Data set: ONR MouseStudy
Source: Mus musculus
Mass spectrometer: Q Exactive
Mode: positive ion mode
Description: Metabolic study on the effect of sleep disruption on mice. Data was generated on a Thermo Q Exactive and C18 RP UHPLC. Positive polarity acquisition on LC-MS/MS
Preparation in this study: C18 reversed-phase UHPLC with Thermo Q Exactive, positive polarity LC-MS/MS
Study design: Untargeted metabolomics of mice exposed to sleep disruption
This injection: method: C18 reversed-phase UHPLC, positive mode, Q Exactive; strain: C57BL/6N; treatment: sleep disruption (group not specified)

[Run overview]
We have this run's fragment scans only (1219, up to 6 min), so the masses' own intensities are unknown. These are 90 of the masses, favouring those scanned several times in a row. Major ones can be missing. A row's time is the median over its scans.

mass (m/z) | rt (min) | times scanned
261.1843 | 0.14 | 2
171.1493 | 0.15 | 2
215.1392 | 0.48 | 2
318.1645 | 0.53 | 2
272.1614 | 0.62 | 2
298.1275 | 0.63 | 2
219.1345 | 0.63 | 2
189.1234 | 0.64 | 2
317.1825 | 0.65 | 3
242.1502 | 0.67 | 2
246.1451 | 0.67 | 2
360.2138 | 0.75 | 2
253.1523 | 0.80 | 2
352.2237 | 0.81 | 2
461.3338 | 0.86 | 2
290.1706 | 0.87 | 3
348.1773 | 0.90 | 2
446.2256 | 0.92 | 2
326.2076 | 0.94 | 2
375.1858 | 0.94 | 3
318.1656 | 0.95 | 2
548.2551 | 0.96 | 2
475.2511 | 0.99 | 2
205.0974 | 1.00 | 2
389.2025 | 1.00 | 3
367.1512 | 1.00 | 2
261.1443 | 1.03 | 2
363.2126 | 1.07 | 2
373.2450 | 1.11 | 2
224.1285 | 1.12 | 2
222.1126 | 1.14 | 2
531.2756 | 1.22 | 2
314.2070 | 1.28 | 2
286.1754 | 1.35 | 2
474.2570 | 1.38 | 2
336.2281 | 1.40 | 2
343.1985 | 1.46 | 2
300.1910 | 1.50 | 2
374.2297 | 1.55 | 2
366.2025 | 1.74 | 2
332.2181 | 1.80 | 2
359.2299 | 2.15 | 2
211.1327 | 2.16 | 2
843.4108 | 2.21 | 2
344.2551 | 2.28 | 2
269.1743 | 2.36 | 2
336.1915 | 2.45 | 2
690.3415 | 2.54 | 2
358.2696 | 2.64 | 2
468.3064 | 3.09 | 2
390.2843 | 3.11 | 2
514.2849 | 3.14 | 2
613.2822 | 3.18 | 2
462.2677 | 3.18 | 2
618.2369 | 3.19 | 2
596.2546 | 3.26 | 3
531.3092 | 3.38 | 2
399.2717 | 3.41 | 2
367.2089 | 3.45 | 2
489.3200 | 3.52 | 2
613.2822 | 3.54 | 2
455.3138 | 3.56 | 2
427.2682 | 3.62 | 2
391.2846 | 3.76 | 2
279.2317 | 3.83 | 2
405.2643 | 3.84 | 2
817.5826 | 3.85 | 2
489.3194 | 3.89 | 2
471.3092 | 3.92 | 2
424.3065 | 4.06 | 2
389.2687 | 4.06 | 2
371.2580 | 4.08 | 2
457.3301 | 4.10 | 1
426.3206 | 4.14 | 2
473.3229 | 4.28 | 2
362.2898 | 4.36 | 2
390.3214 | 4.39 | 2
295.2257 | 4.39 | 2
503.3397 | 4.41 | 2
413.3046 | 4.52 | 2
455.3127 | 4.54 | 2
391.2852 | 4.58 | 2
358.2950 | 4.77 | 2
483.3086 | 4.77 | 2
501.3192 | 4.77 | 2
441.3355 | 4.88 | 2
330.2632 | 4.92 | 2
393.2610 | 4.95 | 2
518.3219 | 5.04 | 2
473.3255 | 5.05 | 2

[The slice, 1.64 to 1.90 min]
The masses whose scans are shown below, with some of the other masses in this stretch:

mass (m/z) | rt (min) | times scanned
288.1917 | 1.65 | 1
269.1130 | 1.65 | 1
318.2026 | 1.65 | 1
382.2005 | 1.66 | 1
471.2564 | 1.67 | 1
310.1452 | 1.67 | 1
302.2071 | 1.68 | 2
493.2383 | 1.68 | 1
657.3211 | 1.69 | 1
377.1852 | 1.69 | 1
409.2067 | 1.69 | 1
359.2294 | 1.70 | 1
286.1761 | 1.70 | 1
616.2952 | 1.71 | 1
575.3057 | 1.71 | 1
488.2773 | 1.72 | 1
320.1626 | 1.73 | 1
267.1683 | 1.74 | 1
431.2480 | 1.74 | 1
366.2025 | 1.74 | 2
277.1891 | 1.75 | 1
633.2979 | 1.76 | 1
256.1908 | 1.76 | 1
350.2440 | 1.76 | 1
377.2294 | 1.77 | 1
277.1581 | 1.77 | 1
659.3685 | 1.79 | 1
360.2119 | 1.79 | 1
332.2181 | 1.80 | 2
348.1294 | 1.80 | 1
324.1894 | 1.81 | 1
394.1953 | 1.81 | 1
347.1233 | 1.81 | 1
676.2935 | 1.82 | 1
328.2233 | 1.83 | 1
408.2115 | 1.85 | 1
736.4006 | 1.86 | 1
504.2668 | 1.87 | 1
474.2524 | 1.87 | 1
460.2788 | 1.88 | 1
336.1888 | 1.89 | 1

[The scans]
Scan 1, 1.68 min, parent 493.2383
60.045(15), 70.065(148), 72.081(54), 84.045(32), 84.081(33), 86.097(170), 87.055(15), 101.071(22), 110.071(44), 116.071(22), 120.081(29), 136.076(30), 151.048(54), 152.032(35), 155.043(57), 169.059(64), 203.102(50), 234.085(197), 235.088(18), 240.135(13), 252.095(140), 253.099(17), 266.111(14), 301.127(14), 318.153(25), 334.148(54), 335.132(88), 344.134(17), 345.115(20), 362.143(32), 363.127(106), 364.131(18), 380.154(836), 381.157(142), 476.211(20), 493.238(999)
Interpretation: C20H34N6NaO7+; most likely C20H34N6O7 as [M+Na]+. No structure assigned. Estimated probability 0.93.
Possible structures for C20H34N6O7 [M+Na]+ (probability):
  CCC(C)C(NC(=O)C(CCC(N)=O)NC(=O)C1CCCN1C(=O)C(N)CC(N)=O)C(=O)O (in silico): 0.10
  none of these: 0.90
Peak assignments:
  70.065 C4H8N+
  72.081 C4H10N+
  86.097 C5H12N+
  110.071 C5H8N3+
  151.048 C5H8N2NaO2+
  152.032 C5H7NNaO3+
  155.043 C4H8N2NaO3+
  169.059 C5H10N2NaO3+
  234.085 C9H13N3NaO3+
  252.095 C9H15N3NaO4+
  334.148 C13H21N5NaO4+
  363.127 C14H20N4NaO6+
  493.238 C20H34N6NaO7+ (precursor)

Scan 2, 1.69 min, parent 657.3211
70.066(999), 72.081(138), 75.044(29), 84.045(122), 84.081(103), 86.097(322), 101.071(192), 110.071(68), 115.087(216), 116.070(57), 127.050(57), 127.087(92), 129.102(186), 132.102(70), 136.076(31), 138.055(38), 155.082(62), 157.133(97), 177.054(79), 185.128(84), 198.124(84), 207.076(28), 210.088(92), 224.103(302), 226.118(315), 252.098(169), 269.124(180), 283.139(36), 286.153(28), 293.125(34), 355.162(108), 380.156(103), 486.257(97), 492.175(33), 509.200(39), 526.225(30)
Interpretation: C27H45N8O11+; most likely C27H44N8O11 as [M+H]+. No structure assigned. Estimated probability 0.93. Likely class: Polypeptides.
Peak assignments:
  70.066 C4H8N+
  72.081 C4H10N+
  84.045 C4H6NO+
  84.081 C5H10N+
  86.097 C5H12N+
  101.071 C4H9N2O+
  110.071 C5H8N3+
  115.087 C5H11N2O+
  116.070 C5H10NO2+
  127.050 C5H7N2O2+
  127.087 C6H11N2O+
  129.102 C6H13N2O+
  132.102 C6H14NO2+
  155.082 C7H11N2O2+
  157.133 C8H17N2O+
  177.054 C10H9O3+
  185.128 C9H17N2O2+
  198.124 C9H16N3O2+
  210.088 C9H12N3O3+
  224.103 C10H14N3O3+
  226.118 C10H16N3O3+
  252.098 C11H14N3O4+

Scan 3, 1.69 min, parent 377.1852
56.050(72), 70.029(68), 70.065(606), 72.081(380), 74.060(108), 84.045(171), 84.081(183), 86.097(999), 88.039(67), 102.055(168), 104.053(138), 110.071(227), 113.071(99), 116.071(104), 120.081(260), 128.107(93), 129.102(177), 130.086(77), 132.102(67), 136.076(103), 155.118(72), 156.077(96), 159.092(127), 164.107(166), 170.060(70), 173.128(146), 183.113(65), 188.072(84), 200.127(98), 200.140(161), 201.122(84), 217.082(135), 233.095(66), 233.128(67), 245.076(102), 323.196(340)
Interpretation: Tentative formulas, best first: C15H29N4O5S+, score 0.11. Low-mass fragments fit 164.107 C10H14NO+, 159.092 C10H11N2+, 155.118 C8H15N2O+, 128.107 C7H14NO+, 120.081 C8H10N+, 116.071 C5H10NO2+, 113.071 C5H9N2O+, 102.055 C4H8NO2+, 88.039 C3H6NO2+, 86.097 C5H12N+, 84.081 C5H10N+, 84.045 C4H6NO+, 74.060 C3H8NO+, 72.081 C4H10N+, 70.065 C4H8N+, 70.029 C3H4NO+, 56.050 C3H6N+. Often a marker: 120.081 (phenylalanine immonium), 86.097 (leucine or isoleucine immonium), 84.081 (lysine or pipecolate immonium); isomers are possible.

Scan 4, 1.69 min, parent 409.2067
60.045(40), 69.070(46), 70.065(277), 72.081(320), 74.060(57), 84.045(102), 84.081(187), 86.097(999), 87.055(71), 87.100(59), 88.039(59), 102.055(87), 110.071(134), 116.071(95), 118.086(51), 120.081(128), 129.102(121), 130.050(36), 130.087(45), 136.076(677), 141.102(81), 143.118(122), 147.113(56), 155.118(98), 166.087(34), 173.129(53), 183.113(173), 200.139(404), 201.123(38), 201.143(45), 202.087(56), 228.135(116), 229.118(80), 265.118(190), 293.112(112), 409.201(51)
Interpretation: [M+H]+ of C19H28N4O6; a weak lead is Asn-Ile-Tyr, CCC(C)C(NC(=O)C(N)CC(N)=O)C(=O)NC(Cc1ccc(O)cc1)C(=O)O or something close to it. Estimated probability 0.52. Likely class: Polypeptides.
Possible structures for C19H28N4O6 [M+H]+ (probability):
  Asn-Ile-Tyr, CCC(C)C(NC(=O)C(N)CC(N)=O)C(=O)NC(Cc1ccc(O)cc1)C(=O)O: 0.17
  Asn-Leu-Tyr, CC(C)CC(NC(=O)C(N)CC(N)=O)C(=O)NC(Cc1ccc(O)cc1)C(=O)O: 0.04
  Ile-Asn-Tyr, CCC(C)C(N)C(=O)NC(CC(N)=O)C(=O)NC(Cc1ccc(O)cc1)C(=O)O: 0.04
  none of these: 0.75
Peak assignments:
  60.045 C2H6NO+
  69.070 C5H9+
  70.065 C4H8N+
  72.081 C4H10N+
  74.060 C3H8NO+
  84.045 C4H6NO+
  84.081 C5H10N+
  86.097 C5H12N+
  87.055 C3H7N2O+
  88.039 C3H6NO2+
  102.055 C4H8NO2+
  110.071 C5H8N3+
  116.071 C5H10NO2+
  118.086 C5H12NO2+
  120.081 C8H10N+
  129.102 C6H13N2O+
  130.087 C6H12NO2+
  136.076 C8H10NO+
  141.102 C7H13N2O+
  143.118 C7H15N2O+
  147.113 C6H15N2O2+
  155.118 C8H15N2O+
  173.129 C8H17N2O2+
  183.113 C9H15N2O2+
  200.139 C9H18N3O2+
  202.087 C12H12NO2+
  228.135 C10H18N3O3+
  229.118 C10H17N2O4+
  265.118 C13H17N2O4+
  293.112 C14H17N2O5+

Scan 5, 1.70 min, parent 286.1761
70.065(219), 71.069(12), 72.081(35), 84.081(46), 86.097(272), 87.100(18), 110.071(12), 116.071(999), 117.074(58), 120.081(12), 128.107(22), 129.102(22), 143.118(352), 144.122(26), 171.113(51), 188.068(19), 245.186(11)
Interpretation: [M+H]+ of C13H23N3O4; a weak lead is Ala-Val-Pro, CC(N)C(=O)NC(C(=O)N1CCCC1C(=O)O)C(C)C or something close to it. Estimated probability 0.51.
Peak assignments:
  70.065 C4H8N+
  84.081 C5H10N+
  86.097 C5H12N+
  116.071 C5H10NO2+
  143.118 C7H15N2O+
  171.113 C8H15N2O2+

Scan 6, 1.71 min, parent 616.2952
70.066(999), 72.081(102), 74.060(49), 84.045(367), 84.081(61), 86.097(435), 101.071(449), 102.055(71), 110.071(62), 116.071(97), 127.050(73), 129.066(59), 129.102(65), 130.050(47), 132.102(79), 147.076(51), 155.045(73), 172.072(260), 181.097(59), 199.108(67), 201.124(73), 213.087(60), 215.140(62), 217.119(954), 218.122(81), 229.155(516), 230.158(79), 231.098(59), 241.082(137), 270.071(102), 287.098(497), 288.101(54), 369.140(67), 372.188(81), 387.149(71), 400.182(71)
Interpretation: C25H42N7O11+; most likely C25H41N7O11 as [M+H]+. No structure assigned. A better scan would help confirm this. Estimated probability 0.87.
Peak assignments:
  70.066 C4H8N+
  72.081 C4H10N+
  74.060 C3H8NO+
  84.045 C4H6NO+
  84.081 C5H10N+
  86.097 C5H12N+
  101.071 C4H9N2O+
  102.055 C4H8NO2+
  110.071 C5H8N3+
  116.071 C5H10NO2+
  127.050 C5H7N2O2+
  129.066 C5H9N2O2+
  129.102 C6H13N2O+
  130.050 C5H8NO3+
  132.102 C6H14NO2+
  147.076 C5H11N2O3+
  155.045 C6H7N2O3+
  172.072 C6H10N3O3+
  181.097 C9H13N2O2+
  199.108 C9H15N2O3+
  201.124 C9H17N2O3+
  213.087 C9H13N2O4+
  215.140 C10H19N2O3+
  229.155 C11H21N2O3+
  270.071 C10H12N3O6+

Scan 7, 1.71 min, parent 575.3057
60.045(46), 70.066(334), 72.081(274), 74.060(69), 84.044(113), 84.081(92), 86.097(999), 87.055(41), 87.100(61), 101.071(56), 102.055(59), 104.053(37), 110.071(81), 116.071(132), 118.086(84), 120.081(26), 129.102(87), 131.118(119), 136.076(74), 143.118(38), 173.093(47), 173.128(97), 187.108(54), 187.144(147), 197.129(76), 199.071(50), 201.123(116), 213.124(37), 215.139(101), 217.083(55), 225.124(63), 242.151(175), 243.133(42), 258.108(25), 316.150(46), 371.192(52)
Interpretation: C24H43N6O10+; most likely C24H42N6O10 as [M+H]+. No structure assigned. Estimated probability 0.86.
Peak assignments:
  60.045 C2H6NO+
  70.066 C4H8N+
  72.081 C4H10N+
  74.060 C3H8NO+
  84.044 C4H6NO+
  84.081 C5H10N+
  86.097 C5H12N+
  87.055 C3H7N2O+
  101.071 C4H9N2O+
  102.055 C4H8NO2+
  110.071 C5H8N3+
  116.071 C5H10NO2+
  118.086 C5H12NO2+
  129.102 C6H13N2O+
  131.118 C6H15N2O+
  136.076 C8H10NO+
  173.093 C7H13N2O3+
  173.128 C8H17N2O2+
  187.108 C8H15N2O3+
  187.144 C9H19N2O2+
  197.129 C10H17N2O2+
  199.071 C8H11N2O4+
  201.123 C9H17N2O3+
  215.139 C10H19N2O3+
  225.124 C11H17N2O3+
  242.151 C11H20N3O3+
  243.133 C11H19N2O4+
  316.150 C13H22N3O6+

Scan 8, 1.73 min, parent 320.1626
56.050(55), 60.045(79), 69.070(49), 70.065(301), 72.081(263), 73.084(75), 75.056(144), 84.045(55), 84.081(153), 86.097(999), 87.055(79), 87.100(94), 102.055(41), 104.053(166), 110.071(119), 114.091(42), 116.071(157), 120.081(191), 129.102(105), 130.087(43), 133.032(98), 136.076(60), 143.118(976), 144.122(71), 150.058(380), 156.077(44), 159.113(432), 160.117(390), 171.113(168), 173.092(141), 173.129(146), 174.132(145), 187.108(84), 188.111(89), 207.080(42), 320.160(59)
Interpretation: C13H26N3O4S+; most likely C13H25N3O4S as [M+H]+. No structure assigned. Estimated probability 0.98.
Possible structures for C13H25N3O4S [M+H]+ (probability):
  Gly-Ile-Met, CCC(C)C(NC(=O)CN)C(=O)NC(CCSC)C(=O)O: 0.18
  none of these: 0.82
Peak assignments:
  56.050 C3H6N+
  60.045 C2H6NO+
  69.070 C5H9+
  70.065 C4H8N+
  72.081 C4H10N+
  75.056 C2H7N2O+
  84.045 C4H6NO+
  84.081 C5H10N+
  86.097 C5H12N+
  87.055 C3H7N2O+
  102.055 C4H8NO2+
  104.053 C4H10NS+
  110.071 C5H8N3+
  114.091 C6H12NO+
  116.071 C5H10NO2+
  120.081 C8H10N+
  129.102 C6H13N2O+
  130.087 C6H12NO2+
  133.032 C5H9O2S+
  136.076 C8H10NO+
  143.118 C7H15N2O+
  150.058 C5H12NO2S+
  156.077 C6H10N3O2+
  159.113 C7H15N2O2+
  171.113 C8H15N2O2+
  173.092 C7H13N2O3+
  173.129 C8H17N2O2+
  187.108 C8H15N2O3+
  207.080 C7H15N2O3S+
  320.160 C13H26N3O4S+ (precursor)

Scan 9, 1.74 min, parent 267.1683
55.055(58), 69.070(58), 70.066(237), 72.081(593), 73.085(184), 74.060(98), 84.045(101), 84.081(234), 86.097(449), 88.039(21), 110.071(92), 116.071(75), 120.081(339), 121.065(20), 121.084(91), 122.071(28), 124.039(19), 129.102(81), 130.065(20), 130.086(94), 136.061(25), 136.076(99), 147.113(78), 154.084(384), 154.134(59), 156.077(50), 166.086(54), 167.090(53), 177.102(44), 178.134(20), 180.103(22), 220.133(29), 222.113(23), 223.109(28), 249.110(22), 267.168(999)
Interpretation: C12H24N2NaO3+; most likely C12H24N2O3 as [M+Na]+. No structure assigned. Estimated probability 0.76. Likely class: Carboxylic acids and derivatives.
Peak assignments:
  55.055 C4H7+
  69.070 C5H9+
  70.066 C4H8N+
  72.081 C4H10N+
  74.060 C3H8NO+
  84.045 C4H6NO+
  84.081 C5H10N+
  86.097 C5H12N+
  116.071 C5H10NO2+
  120.081 C8H10N+
  129.102 C6H13N2O+
  130.086 C6H12NO2+
  136.076 C8H10NO+
  147.113 C6H15N2O2+
  154.084 C6H13NNaO2+
  166.086 C9H12NO2+
  267.168 C12H24N2NaO3+ (precursor)

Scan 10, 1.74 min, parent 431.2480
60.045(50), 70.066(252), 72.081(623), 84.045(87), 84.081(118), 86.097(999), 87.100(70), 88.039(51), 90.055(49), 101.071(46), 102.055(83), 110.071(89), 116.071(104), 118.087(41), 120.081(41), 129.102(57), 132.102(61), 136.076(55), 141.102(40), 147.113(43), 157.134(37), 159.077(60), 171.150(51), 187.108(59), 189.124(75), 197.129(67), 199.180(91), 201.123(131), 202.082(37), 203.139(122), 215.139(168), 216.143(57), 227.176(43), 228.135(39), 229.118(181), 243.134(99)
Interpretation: [M+H]+ of C19H34N4O7; a weak lead is CCC(C)C(N)C(=O)NC(C)C(=O)NC(C(=O)NC(CCC(=O)O)C(=O)O)C(C)C or something close to it. Estimated probability 0.51.
Peak assignments:
  60.045 C2H6NO+
  70.066 C4H8N+
  72.081 C4H10N+
  84.045 C4H6NO+
  84.081 C5H10N+
  86.097 C5H12N+
  88.039 C3H6NO2+
  90.055 C3H8NO2+
  101.071 C4H9N2O+
  102.055 C4H8NO2+
  110.071 C5H8N3+
  116.071 C5H10NO2+
  118.087 C5H12NO2+
  120.081 C8H10N+
  129.102 C6H13N2O+
  132.102 C6H14NO2+
  136.076 C8H10NO+
  141.102 C7H13N2O+
  147.113 C6H15N2O2+
  159.077 C6H11N2O3+
  171.150 C9H19N2O+
  187.108 C8H15N2O3+
  189.124 C8H17N2O3+
  197.129 C10H17N2O2+
  199.180 C11H23N2O+
  201.123 C9H17N2O3+
  203.139 C9H19N2O3+
  215.139 C10H19N2O3+
  227.176 C12H23N2O2+
  229.118 C10H17N2O4+
  243.134 C11H19N2O4+

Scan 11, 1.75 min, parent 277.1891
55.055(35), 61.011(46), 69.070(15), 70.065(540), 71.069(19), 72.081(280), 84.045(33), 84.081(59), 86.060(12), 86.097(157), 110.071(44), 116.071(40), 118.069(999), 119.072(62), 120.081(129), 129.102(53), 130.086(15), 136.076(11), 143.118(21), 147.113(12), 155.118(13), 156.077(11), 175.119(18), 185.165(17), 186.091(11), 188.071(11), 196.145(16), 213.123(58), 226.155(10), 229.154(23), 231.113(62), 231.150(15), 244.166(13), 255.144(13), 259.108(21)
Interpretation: Low-mass fragments fit 120.081 C8H10N+, 86.097 C5H12N+, 84.081 C5H10N+, 72.081 C4H10N+, 70.065 C4H8N+. Often a marker: 86.097 (leucine or isoleucine immonium), 70.065 (proline immonium); isomers are possible.

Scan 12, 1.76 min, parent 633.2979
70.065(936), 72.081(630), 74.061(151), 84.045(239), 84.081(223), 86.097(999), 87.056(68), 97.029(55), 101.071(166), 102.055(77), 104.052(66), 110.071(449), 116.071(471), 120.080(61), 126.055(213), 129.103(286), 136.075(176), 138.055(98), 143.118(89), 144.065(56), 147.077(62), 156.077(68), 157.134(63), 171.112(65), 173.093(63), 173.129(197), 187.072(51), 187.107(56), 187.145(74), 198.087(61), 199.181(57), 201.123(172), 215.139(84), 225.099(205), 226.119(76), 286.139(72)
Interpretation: Low-mass fragments fit 157.134 C8H17N2O+, 144.065 C6H10NO3+, 143.118 C7H15N2O+, 129.103 C6H13N2O+, 126.055 C6H8NO2+, 120.080 C8H10N+, 116.071 C5H10NO2+, 102.055 C4H8NO2+, 101.071 C4H9N2O+, 97.029 C5H5O2+, 87.056 C3H7N2O+, 86.097 C5H12N+, 84.081 C5H10N+, 84.045 C4H6NO+, 74.061 C3H8NO+, 72.081 C4H10N+, 70.065 C4H8N+. Often a marker: 86.097 (leucine or isoleucine immonium), 84.081 (lysine or pipecolate immonium), 84.045 (glutamate or glutamine fragment); isomers are possible.

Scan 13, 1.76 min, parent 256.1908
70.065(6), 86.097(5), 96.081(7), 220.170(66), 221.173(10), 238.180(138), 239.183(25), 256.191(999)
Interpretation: C14H26NO3+; most likely C14H25NO3 as [M+H]+. No structure assigned. Estimated probability 0.89.
Peak assignments:
  70.065 C4H8N+
  96.081 C6H10N+
  220.170 C14H22NO+
  238.180 C14H24NO2+
  256.191 C14H26NO3+ (precursor)

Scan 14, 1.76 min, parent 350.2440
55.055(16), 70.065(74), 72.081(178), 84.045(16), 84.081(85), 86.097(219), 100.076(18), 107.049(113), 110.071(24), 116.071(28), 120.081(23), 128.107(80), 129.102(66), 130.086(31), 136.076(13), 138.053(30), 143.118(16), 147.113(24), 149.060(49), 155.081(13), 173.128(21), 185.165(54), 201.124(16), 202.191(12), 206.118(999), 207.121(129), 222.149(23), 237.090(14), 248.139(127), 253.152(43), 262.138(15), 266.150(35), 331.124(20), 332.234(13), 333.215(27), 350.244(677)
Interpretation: Formula C19H31N3O3 ([M+H]+), rings plus double bonds: 6. No structure assigned.
Peak assignments:
  70.065 C4H8N+
  72.081 C4H10N+
  84.081 C5H10N+
  86.097 C5H12N+
  107.049 C7H7O+
  128.107 C7H14NO+
  129.102 C6H13N2O+
  149.060 C9H9O2+
  185.165 C10H21N2O+
  206.118 C12H16NO2+
  248.139 C13H18N3O2+
  350.244 C19H32N3O3+ (precursor)

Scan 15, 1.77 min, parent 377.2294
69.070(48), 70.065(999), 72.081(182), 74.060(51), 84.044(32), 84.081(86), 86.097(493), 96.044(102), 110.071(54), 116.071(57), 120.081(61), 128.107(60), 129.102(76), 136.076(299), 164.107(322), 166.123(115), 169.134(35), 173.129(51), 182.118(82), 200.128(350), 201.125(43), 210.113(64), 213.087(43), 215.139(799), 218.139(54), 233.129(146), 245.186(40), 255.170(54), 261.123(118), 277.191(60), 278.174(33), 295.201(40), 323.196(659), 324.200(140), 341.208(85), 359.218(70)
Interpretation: C17H33N2O7+; most likely C17H32N2O7 as [M+H]+. No structure assigned. Estimated probability 0.86.
Peak assignments:
  69.070 C5H9+
  70.065 C4H8N+
  72.081 C4H10N+
  74.060 C3H8NO+
  84.081 C5H10N+
  86.097 C5H12N+
  96.044 C5H6NO+
  116.071 C5H10NO2+
  120.081 C8H10N+
  128.107 C7H14NO+
  129.102 C6H13N2O+
  136.076 C8H10NO+
  164.107 C10H14NO+
  166.123 C10H16NO+
  173.129 C8H17N2O2+
  182.118 C10H16NO2+
  200.128 C10H18NO3+
  215.139 C10H19N2O3+
  218.139 C10H20NO4+
  255.170 C13H23N2O3+
  261.123 C14H17N2O3+
  277.191 C16H25N2O2+
  295.201 C16H27N2O3+
  323.196 C17H27N2O4+
  341.208 C17H29N2O5+
  359.218 C17H31N2O6+

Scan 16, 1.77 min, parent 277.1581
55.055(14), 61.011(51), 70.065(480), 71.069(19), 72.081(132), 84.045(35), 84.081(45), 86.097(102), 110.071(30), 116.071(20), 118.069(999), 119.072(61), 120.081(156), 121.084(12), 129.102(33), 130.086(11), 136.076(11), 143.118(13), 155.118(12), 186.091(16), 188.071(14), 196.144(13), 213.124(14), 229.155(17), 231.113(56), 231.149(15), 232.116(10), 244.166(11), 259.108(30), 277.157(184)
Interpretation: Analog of Met-Leu (CSCCC(N)C(=O)NC(CC(C)C)C(=O)O); mass difference +14.0157, +CH2. Ion C12H25N2O3S+, neutral C12H24N2O3S. Reads as one more CH2 (methylated form or homolog). Treat the relationship as a lead only.
Peak assignments:
  61.011 C2H5S+
  70.065 C4H8N+
  84.081 C5H10N+
  86.097 C5H12N+
  116.071 C5H10NO2+
  118.069 C5H12NS+
  120.081 C8H10N+
  130.086 C6H12NO2+
  155.118 C8H15N2O+
  229.155 C11H21N2O3+
  277.157 C12H25N2O3S+ (precursor)

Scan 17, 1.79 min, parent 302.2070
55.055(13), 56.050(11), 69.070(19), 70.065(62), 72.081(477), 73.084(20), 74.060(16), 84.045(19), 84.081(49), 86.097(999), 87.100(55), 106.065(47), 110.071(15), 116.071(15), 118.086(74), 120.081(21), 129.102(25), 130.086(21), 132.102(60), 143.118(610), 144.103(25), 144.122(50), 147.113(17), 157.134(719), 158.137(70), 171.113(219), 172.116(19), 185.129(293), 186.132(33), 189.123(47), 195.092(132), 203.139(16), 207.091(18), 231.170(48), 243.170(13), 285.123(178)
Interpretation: C14H28N3O4+; most likely C14H27N3O4 as [M+H]+. No structure assigned. Estimated probability 1.00.
Peak assignments:
  70.065 C4H8N+
  72.081 C4H10N+
  84.081 C5H10N+
  86.097 C5H12N+
  106.065 C7H8N+
  118.086 C5H12NO2+
  132.102 C6H14NO2+
  143.118 C7H15N2O+
  157.134 C8H17N2O+
  171.113 C8H15N2O2+
  185.129 C9H17N2O2+
  189.123 C8H17N2O3+
  231.170 C11H23N2O3+

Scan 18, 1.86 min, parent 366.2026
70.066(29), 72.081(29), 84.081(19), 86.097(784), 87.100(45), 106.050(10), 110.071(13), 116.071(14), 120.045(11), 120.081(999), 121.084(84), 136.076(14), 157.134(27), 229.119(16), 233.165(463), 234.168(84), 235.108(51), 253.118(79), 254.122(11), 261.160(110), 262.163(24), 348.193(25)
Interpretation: [M+H]+ of C18H27N3O5; a weak lead is Phe-Leu-Ser, CC(C)CC(NC(=O)C(N)Cc1ccccc1)C(=O)NC(CO)C(=O)O or something close to it. Estimated probability 0.53. Likely class: Polypeptides.
Possible structures for C18H27N3O5 [M+H]+ (probability):
  Phe-Ile-Ser, CCC(C)C(NC(=O)C(N)Cc1ccccc1)C(=O)NC(CO)C(=O)O: 0.17
  Phe-Leu-Ser, CC(C)CC(NC(=O)C(N)Cc1ccccc1)C(=O)NC(CO)C(=O)O: 0.17
  Leu-Phe-Ser, CC(C)CC(N)C(=O)NC(Cc1ccccc1)C(=O)NC(CO)C(=O)O: 0.03
  none of these: 0.63
Peak assignments:
  86.097 C5H12N+
  120.081 C8H10N+
  233.165 C14H21N2O+
  235.108 C12H15N2O3+
  253.118 C12H17N2O4+
  261.160 C15H21N2O2+

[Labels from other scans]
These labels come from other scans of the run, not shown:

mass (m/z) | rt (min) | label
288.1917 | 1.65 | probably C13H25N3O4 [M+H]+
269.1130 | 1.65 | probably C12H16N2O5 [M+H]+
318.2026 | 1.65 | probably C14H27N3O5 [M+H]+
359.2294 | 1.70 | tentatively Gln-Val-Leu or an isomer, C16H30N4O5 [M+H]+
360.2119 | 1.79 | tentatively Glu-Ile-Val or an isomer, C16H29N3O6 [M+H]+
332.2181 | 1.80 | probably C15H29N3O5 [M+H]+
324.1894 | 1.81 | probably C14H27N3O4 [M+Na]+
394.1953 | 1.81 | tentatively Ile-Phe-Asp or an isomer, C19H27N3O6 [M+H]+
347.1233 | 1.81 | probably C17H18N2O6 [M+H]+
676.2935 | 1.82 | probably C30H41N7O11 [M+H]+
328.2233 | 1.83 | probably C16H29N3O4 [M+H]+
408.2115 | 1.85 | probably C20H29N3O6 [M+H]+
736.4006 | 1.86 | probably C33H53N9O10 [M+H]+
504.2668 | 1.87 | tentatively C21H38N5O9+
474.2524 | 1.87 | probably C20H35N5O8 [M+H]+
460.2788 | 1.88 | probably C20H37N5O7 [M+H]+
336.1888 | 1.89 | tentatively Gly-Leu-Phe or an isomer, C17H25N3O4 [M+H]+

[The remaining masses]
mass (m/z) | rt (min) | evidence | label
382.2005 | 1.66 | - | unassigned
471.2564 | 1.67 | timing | probably [M+H]+ of the molecule that gives 493.2383 (C20H34N6O7)
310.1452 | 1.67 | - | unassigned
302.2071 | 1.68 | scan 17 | probably C14H27N3O4 [M+H]+
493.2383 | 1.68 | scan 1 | probably C20H34N6O7 [M+Na]+
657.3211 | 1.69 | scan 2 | probably C27H44N8O11 [M+H]+
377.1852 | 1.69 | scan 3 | unassigned
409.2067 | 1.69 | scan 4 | tentatively Asn-Ile-Tyr or an isomer, C19H28N4O6 [M+H]+
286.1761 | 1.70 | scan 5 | tentatively Ala-Val-Pro or an isomer, C13H23N3O4 [M+H]+
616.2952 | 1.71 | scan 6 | probably C25H41N7O11 [M+H]+
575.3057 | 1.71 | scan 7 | probably C24H42N6O10 [M+H]+
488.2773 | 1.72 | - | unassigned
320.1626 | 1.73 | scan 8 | probably C13H25N3O4S [M+H]+
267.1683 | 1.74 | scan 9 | probably C12H24N2O3 [M+Na]+
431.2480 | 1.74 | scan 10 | tentatively CCC(C)C(N)C(=O)NC(C)C(=O)NC(C(=O)NC(CCC(=O)O)C(=O)O)C(C)C or an isomer, C19H34N4O7 [M+H]+
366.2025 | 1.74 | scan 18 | tentatively Phe-Leu-Ser or an isomer, C18H27N3O5 [M+H]+
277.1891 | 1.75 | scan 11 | unassigned
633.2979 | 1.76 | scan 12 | unassigned
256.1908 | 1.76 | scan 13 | probably C14H25NO3 [M+H]+
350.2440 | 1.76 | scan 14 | probably C19H31N3O3 [M+H]+
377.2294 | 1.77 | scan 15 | probably C17H32N2O7 [M+H]+
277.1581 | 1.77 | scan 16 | C12H25N2O3S+
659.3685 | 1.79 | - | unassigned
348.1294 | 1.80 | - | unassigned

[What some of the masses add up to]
- At 1.68 min, 2 masses probably come from one molecule, C20H34N6O7: 493.2383 [M+Na]+ and 471.2564 [M+H]+.